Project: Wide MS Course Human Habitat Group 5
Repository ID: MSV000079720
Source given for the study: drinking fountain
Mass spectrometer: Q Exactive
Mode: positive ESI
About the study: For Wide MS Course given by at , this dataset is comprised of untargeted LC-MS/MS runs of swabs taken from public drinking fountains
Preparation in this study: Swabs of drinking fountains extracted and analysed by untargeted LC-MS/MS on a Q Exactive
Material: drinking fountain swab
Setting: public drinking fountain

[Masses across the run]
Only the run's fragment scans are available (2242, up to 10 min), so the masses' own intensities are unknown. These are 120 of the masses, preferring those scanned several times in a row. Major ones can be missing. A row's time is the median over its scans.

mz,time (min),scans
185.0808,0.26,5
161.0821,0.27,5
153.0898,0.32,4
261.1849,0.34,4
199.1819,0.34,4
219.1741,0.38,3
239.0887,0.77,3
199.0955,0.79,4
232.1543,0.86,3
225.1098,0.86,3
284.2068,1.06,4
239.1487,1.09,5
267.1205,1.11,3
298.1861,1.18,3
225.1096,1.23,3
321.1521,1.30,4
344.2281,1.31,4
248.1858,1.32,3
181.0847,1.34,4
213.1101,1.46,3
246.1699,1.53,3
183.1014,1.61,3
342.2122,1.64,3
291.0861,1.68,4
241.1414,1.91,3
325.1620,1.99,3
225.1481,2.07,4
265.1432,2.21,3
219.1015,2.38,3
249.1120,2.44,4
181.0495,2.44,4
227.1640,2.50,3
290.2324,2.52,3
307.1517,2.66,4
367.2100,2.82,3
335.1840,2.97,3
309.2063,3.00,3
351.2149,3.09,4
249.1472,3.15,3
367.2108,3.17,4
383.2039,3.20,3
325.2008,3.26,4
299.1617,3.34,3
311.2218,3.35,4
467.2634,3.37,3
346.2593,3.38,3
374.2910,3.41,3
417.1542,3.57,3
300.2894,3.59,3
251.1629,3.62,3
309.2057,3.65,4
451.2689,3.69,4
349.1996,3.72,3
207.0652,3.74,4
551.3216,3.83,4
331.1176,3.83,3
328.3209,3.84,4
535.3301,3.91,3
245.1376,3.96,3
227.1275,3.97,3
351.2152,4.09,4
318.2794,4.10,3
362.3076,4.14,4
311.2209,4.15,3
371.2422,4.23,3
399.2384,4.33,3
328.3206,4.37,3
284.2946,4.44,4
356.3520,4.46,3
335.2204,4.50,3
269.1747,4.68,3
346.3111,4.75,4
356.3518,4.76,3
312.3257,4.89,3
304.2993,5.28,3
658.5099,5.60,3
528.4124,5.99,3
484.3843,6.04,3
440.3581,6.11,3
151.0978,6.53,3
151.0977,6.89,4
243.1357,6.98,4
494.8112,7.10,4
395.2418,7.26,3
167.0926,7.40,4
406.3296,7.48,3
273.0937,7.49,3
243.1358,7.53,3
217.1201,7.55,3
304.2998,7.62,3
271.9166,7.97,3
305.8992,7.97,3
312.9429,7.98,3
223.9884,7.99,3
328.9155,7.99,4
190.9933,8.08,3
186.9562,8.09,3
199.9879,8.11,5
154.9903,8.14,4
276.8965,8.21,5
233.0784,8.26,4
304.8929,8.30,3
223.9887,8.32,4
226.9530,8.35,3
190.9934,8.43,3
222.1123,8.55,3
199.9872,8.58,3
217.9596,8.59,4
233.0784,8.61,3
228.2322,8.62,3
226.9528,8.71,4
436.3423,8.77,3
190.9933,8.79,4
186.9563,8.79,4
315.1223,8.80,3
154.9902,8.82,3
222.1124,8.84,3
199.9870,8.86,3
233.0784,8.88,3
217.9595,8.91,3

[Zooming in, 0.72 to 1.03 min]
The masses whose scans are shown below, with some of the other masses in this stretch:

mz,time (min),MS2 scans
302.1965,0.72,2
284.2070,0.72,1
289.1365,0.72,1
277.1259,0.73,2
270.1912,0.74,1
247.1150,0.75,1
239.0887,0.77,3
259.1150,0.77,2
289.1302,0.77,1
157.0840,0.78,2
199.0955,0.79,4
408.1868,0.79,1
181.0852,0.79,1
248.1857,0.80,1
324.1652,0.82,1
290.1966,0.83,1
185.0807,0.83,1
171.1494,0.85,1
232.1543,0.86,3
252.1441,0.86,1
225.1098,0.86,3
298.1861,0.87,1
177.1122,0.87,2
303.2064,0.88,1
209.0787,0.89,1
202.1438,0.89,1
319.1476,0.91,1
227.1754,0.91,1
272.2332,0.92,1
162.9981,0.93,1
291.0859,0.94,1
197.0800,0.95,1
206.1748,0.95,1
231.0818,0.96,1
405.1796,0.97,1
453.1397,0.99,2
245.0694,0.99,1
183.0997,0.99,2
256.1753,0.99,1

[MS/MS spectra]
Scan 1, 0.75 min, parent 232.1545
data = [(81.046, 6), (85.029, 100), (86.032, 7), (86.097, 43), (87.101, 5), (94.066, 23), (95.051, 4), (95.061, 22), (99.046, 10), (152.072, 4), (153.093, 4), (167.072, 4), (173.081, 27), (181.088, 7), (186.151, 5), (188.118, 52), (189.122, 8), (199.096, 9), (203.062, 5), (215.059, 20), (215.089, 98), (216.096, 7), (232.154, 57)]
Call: Ion formula probably C11H22NO4+.
Fragment ions: 232.154 C11H22NO4+ precursor; 173.081 C8H13O4+ loss of C3H9N; 94.066 C6H8N+; 86.097 C5H12N+ loss of C6H10O4; 85.029 C4H5O2+ loss of C7H17NO2

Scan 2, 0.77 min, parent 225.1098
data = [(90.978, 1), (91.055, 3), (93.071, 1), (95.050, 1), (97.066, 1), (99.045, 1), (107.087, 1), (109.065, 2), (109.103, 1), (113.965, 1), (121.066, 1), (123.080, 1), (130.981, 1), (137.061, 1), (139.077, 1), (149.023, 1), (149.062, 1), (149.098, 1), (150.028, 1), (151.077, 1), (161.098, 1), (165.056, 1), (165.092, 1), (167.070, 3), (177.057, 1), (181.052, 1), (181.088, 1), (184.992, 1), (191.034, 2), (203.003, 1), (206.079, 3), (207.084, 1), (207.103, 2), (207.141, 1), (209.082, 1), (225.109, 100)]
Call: Ion formula probably C10H18NaO4+. This scan alone may not settle the call.

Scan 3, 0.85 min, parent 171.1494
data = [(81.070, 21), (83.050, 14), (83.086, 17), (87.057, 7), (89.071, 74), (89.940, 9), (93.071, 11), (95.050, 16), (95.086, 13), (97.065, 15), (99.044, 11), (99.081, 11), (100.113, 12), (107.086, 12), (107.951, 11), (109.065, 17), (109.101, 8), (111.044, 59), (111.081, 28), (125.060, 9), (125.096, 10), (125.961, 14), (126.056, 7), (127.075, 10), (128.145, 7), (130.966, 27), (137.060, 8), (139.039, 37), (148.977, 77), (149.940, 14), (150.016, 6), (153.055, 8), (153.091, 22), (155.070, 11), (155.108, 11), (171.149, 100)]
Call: Composition C9H19N2O+; not identified further. This scan alone may not settle the call.

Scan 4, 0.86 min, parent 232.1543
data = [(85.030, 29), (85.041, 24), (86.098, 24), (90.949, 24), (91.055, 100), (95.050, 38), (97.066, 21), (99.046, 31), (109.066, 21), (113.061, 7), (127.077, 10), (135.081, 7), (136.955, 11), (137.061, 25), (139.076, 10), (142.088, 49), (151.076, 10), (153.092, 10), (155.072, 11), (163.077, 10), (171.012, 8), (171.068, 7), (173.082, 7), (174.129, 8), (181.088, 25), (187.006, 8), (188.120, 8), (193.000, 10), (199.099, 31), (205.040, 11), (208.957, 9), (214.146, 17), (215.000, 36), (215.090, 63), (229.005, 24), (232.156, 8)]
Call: Composition C11H22NO4+; not identified further. This scan alone may not settle the call. Some main peaks are unassigned, so the spectrum may be mixed.

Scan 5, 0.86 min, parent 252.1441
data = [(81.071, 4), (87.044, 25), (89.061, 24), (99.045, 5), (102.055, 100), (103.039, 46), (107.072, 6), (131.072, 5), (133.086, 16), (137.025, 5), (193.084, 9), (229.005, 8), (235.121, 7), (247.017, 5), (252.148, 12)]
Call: Ion formula probably C10H22NO6+. This ion alone may not settle the call.
Fragment ions: 133.086 C6H13O3+ loss of C4H9NO3; 103.039 C4H7O3+ loss of C6H15NO3; 102.055 C4H8NO2+ loss of C6H14O4; 87.044 C4H7O2+ loss of C6H15NO4

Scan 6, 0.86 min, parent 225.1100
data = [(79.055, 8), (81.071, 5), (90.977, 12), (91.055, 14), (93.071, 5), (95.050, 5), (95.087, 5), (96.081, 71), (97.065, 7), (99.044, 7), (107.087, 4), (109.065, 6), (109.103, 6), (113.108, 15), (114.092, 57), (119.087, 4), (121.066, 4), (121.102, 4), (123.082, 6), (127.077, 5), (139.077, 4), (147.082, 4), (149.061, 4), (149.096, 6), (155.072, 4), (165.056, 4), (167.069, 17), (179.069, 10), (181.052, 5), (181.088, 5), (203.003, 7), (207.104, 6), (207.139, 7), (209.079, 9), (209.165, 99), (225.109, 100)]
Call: Ion formula probably C10H18NaO4+. Some main peaks are unassigned, so the spectrum may be mixed.

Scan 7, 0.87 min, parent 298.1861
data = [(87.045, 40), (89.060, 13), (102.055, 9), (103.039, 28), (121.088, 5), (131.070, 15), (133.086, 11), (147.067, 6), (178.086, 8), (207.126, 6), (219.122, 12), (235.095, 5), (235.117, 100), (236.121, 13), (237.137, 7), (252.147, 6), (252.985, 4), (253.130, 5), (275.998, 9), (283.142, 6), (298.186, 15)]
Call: Ion formula probably C12H28NO7+.
Fragment ions: 298.186 C12H28NO7+ precursor; 235.117 C10H19O6+; 219.122 C10H19O5+; 133.086 C6H13O3+ loss of C6H15NO4; 131.070 C6H11O3+; 103.039 C4H7O3+; 89.060 C4H9O2+; 87.045 C4H7O2+

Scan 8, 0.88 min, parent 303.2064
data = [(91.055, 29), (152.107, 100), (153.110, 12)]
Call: Ion formula probably C18H27N2O2+.
Fragment ions: 152.107 C9H14NO+ loss of C9H13NO; 91.055 C7H7+

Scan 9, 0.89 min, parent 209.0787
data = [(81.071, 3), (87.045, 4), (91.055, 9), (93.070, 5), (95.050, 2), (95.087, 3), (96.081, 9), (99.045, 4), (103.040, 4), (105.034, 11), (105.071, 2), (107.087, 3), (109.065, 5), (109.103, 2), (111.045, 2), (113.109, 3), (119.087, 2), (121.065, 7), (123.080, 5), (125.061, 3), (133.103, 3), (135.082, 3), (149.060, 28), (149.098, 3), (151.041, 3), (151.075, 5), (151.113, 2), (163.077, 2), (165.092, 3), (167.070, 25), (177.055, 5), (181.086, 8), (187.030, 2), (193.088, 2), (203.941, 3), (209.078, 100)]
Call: Likely formula C9H14O4 ([M+Na]+, ion C9H14NaO4+). This ion alone may not settle the call.
Fragment ions: 209.078 C9H14NaO4+ precursor; 167.070 C9H11O3+; 151.075 C9H11O2+; 149.060 C9H9O2+; 123.080 C8H11O+ loss of CH3NaO3; 121.065 C8H9O+; 109.065 C7H9O+ loss of C2H5NaO3; 105.034 C7H5O+; 93.070 C7H9+ loss of C2H5NaO4; 91.055 C7H7+

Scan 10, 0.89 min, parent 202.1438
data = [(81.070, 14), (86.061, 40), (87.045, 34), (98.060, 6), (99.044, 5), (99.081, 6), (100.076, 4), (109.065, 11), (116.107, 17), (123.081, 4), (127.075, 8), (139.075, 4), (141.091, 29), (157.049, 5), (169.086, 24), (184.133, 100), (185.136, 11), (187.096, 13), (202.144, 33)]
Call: Likely formula C10H19NO3 ([M+H]+, ion C10H20NO3+).
Fragment ions: 202.144 C10H20NO3+ precursor; 184.133 C10H18NO2+ loss of H2O; 141.091 C8H13O2+ loss of C2H7NO; 139.075 C8H11O2+; 127.075 C7H11O2+ loss of C3H9NO; 123.081 C8H11O+; 116.107 C6H14NO+ loss of C4H6O2; 109.065 C7H9O+; 100.076 C5H10NO+ loss of C5H10O2; 99.081 C6H11O+ loss of C4H9NO2; 99.044 C5H7O2+ loss of C5H13NO; 98.060 C5H8NO+ loss of C5H12O2; 87.045 C4H7O2+ loss of C6H13NO; 86.061 C4H8NO+ loss of C6H12O2; 81.070 C6H9+ loss of C4H11NO3

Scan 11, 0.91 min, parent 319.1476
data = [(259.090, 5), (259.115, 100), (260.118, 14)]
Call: Candidate ion formulas, none certain: C17H23N2O2S+, score 0.13.

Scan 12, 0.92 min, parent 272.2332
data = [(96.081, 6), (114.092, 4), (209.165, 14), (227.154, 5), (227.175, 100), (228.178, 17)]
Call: Precursor loses C2H7N to 227.175. Candidate ion formulas, none certain: C14H30N3O2+, score 0.64. Top candidate: [M+H]+ of C14H29N3O2. Under C14H30N3O2+: assigned ions: 227.175 C12H23N2O2+, 209.165 C12H21N2O+, 114.092 C6H12NO+, 96.081 C6H10N+.

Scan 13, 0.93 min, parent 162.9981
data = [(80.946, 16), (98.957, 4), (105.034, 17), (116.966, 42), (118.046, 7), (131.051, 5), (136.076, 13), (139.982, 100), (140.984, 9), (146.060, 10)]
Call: Reads as inorganic or metal-containing ion.

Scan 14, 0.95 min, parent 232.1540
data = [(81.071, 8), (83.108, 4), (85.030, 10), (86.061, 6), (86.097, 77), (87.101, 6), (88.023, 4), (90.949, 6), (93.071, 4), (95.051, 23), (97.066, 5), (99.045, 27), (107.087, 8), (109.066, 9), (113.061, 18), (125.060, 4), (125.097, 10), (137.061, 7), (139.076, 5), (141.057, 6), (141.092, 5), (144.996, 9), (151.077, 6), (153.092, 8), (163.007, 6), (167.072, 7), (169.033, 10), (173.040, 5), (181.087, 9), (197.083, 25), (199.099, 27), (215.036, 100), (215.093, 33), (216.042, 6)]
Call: Composition C11H22NO4+; not identified further. This scan alone may not settle the call.

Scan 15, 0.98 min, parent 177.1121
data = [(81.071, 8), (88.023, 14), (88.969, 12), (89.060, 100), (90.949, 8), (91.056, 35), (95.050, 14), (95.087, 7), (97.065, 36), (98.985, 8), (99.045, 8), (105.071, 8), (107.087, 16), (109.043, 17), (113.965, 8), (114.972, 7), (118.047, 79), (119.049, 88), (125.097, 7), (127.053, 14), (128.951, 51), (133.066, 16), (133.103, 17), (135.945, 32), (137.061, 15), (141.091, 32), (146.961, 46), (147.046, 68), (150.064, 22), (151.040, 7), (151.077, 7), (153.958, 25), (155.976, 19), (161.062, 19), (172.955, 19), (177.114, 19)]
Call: Ion formula probably C8H17O4+. Some main peaks are unassigned, so the spectrum may be mixed.

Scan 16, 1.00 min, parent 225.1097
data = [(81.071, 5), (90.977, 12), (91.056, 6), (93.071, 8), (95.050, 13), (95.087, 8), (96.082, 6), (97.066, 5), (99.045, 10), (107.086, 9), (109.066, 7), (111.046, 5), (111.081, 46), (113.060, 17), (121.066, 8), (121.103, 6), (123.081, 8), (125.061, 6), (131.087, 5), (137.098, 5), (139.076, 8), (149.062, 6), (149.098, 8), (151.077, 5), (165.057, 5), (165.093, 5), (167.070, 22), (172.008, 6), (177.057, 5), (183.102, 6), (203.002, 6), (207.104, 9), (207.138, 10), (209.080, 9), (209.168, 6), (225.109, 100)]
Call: Ion formula probably C10H18NaO4+. This scan alone may not settle the call.

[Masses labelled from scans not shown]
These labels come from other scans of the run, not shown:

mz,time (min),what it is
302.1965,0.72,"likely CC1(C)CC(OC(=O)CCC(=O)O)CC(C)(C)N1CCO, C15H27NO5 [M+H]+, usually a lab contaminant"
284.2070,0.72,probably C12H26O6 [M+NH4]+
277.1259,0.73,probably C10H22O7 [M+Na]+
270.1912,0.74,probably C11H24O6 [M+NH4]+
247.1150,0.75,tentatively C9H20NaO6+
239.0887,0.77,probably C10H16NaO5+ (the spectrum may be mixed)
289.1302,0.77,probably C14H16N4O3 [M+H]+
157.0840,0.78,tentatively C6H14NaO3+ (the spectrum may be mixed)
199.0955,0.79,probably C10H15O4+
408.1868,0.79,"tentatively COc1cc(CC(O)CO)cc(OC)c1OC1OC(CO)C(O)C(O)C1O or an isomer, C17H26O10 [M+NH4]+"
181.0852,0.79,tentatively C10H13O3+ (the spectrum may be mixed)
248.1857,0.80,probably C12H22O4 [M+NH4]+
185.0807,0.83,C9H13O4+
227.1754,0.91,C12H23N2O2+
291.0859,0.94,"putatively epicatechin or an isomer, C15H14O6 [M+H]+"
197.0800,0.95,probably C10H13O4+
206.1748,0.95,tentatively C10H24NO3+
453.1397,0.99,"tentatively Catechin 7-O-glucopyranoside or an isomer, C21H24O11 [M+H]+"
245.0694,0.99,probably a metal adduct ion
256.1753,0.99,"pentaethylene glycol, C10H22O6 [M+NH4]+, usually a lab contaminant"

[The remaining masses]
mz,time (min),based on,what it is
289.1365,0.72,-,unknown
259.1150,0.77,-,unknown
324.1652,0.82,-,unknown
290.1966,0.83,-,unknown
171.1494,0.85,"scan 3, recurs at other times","probably C9H19N2O+ (perhaps background, or a peak's tail)"
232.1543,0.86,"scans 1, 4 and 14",tentatively C11H22NO4+
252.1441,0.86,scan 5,tentatively C10H22NO6+
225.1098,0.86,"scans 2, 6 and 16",tentatively C10H18NaO4+
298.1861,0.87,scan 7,tentatively C12H28NO7+
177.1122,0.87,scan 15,tentatively C8H17O4+ (the spectrum may be mixed)
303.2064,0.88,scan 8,tentatively C18H27N2O2+
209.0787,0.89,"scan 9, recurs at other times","probably C9H14O4 [M+Na]+ (perhaps background, or a peak's tail)"
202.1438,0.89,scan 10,probably C10H19NO3 [M+H]+
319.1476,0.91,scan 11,unknown
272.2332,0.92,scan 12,unknown
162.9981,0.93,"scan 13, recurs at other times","probably an inorganic or metal-containing ion (perhaps background, or a peak's tail)"
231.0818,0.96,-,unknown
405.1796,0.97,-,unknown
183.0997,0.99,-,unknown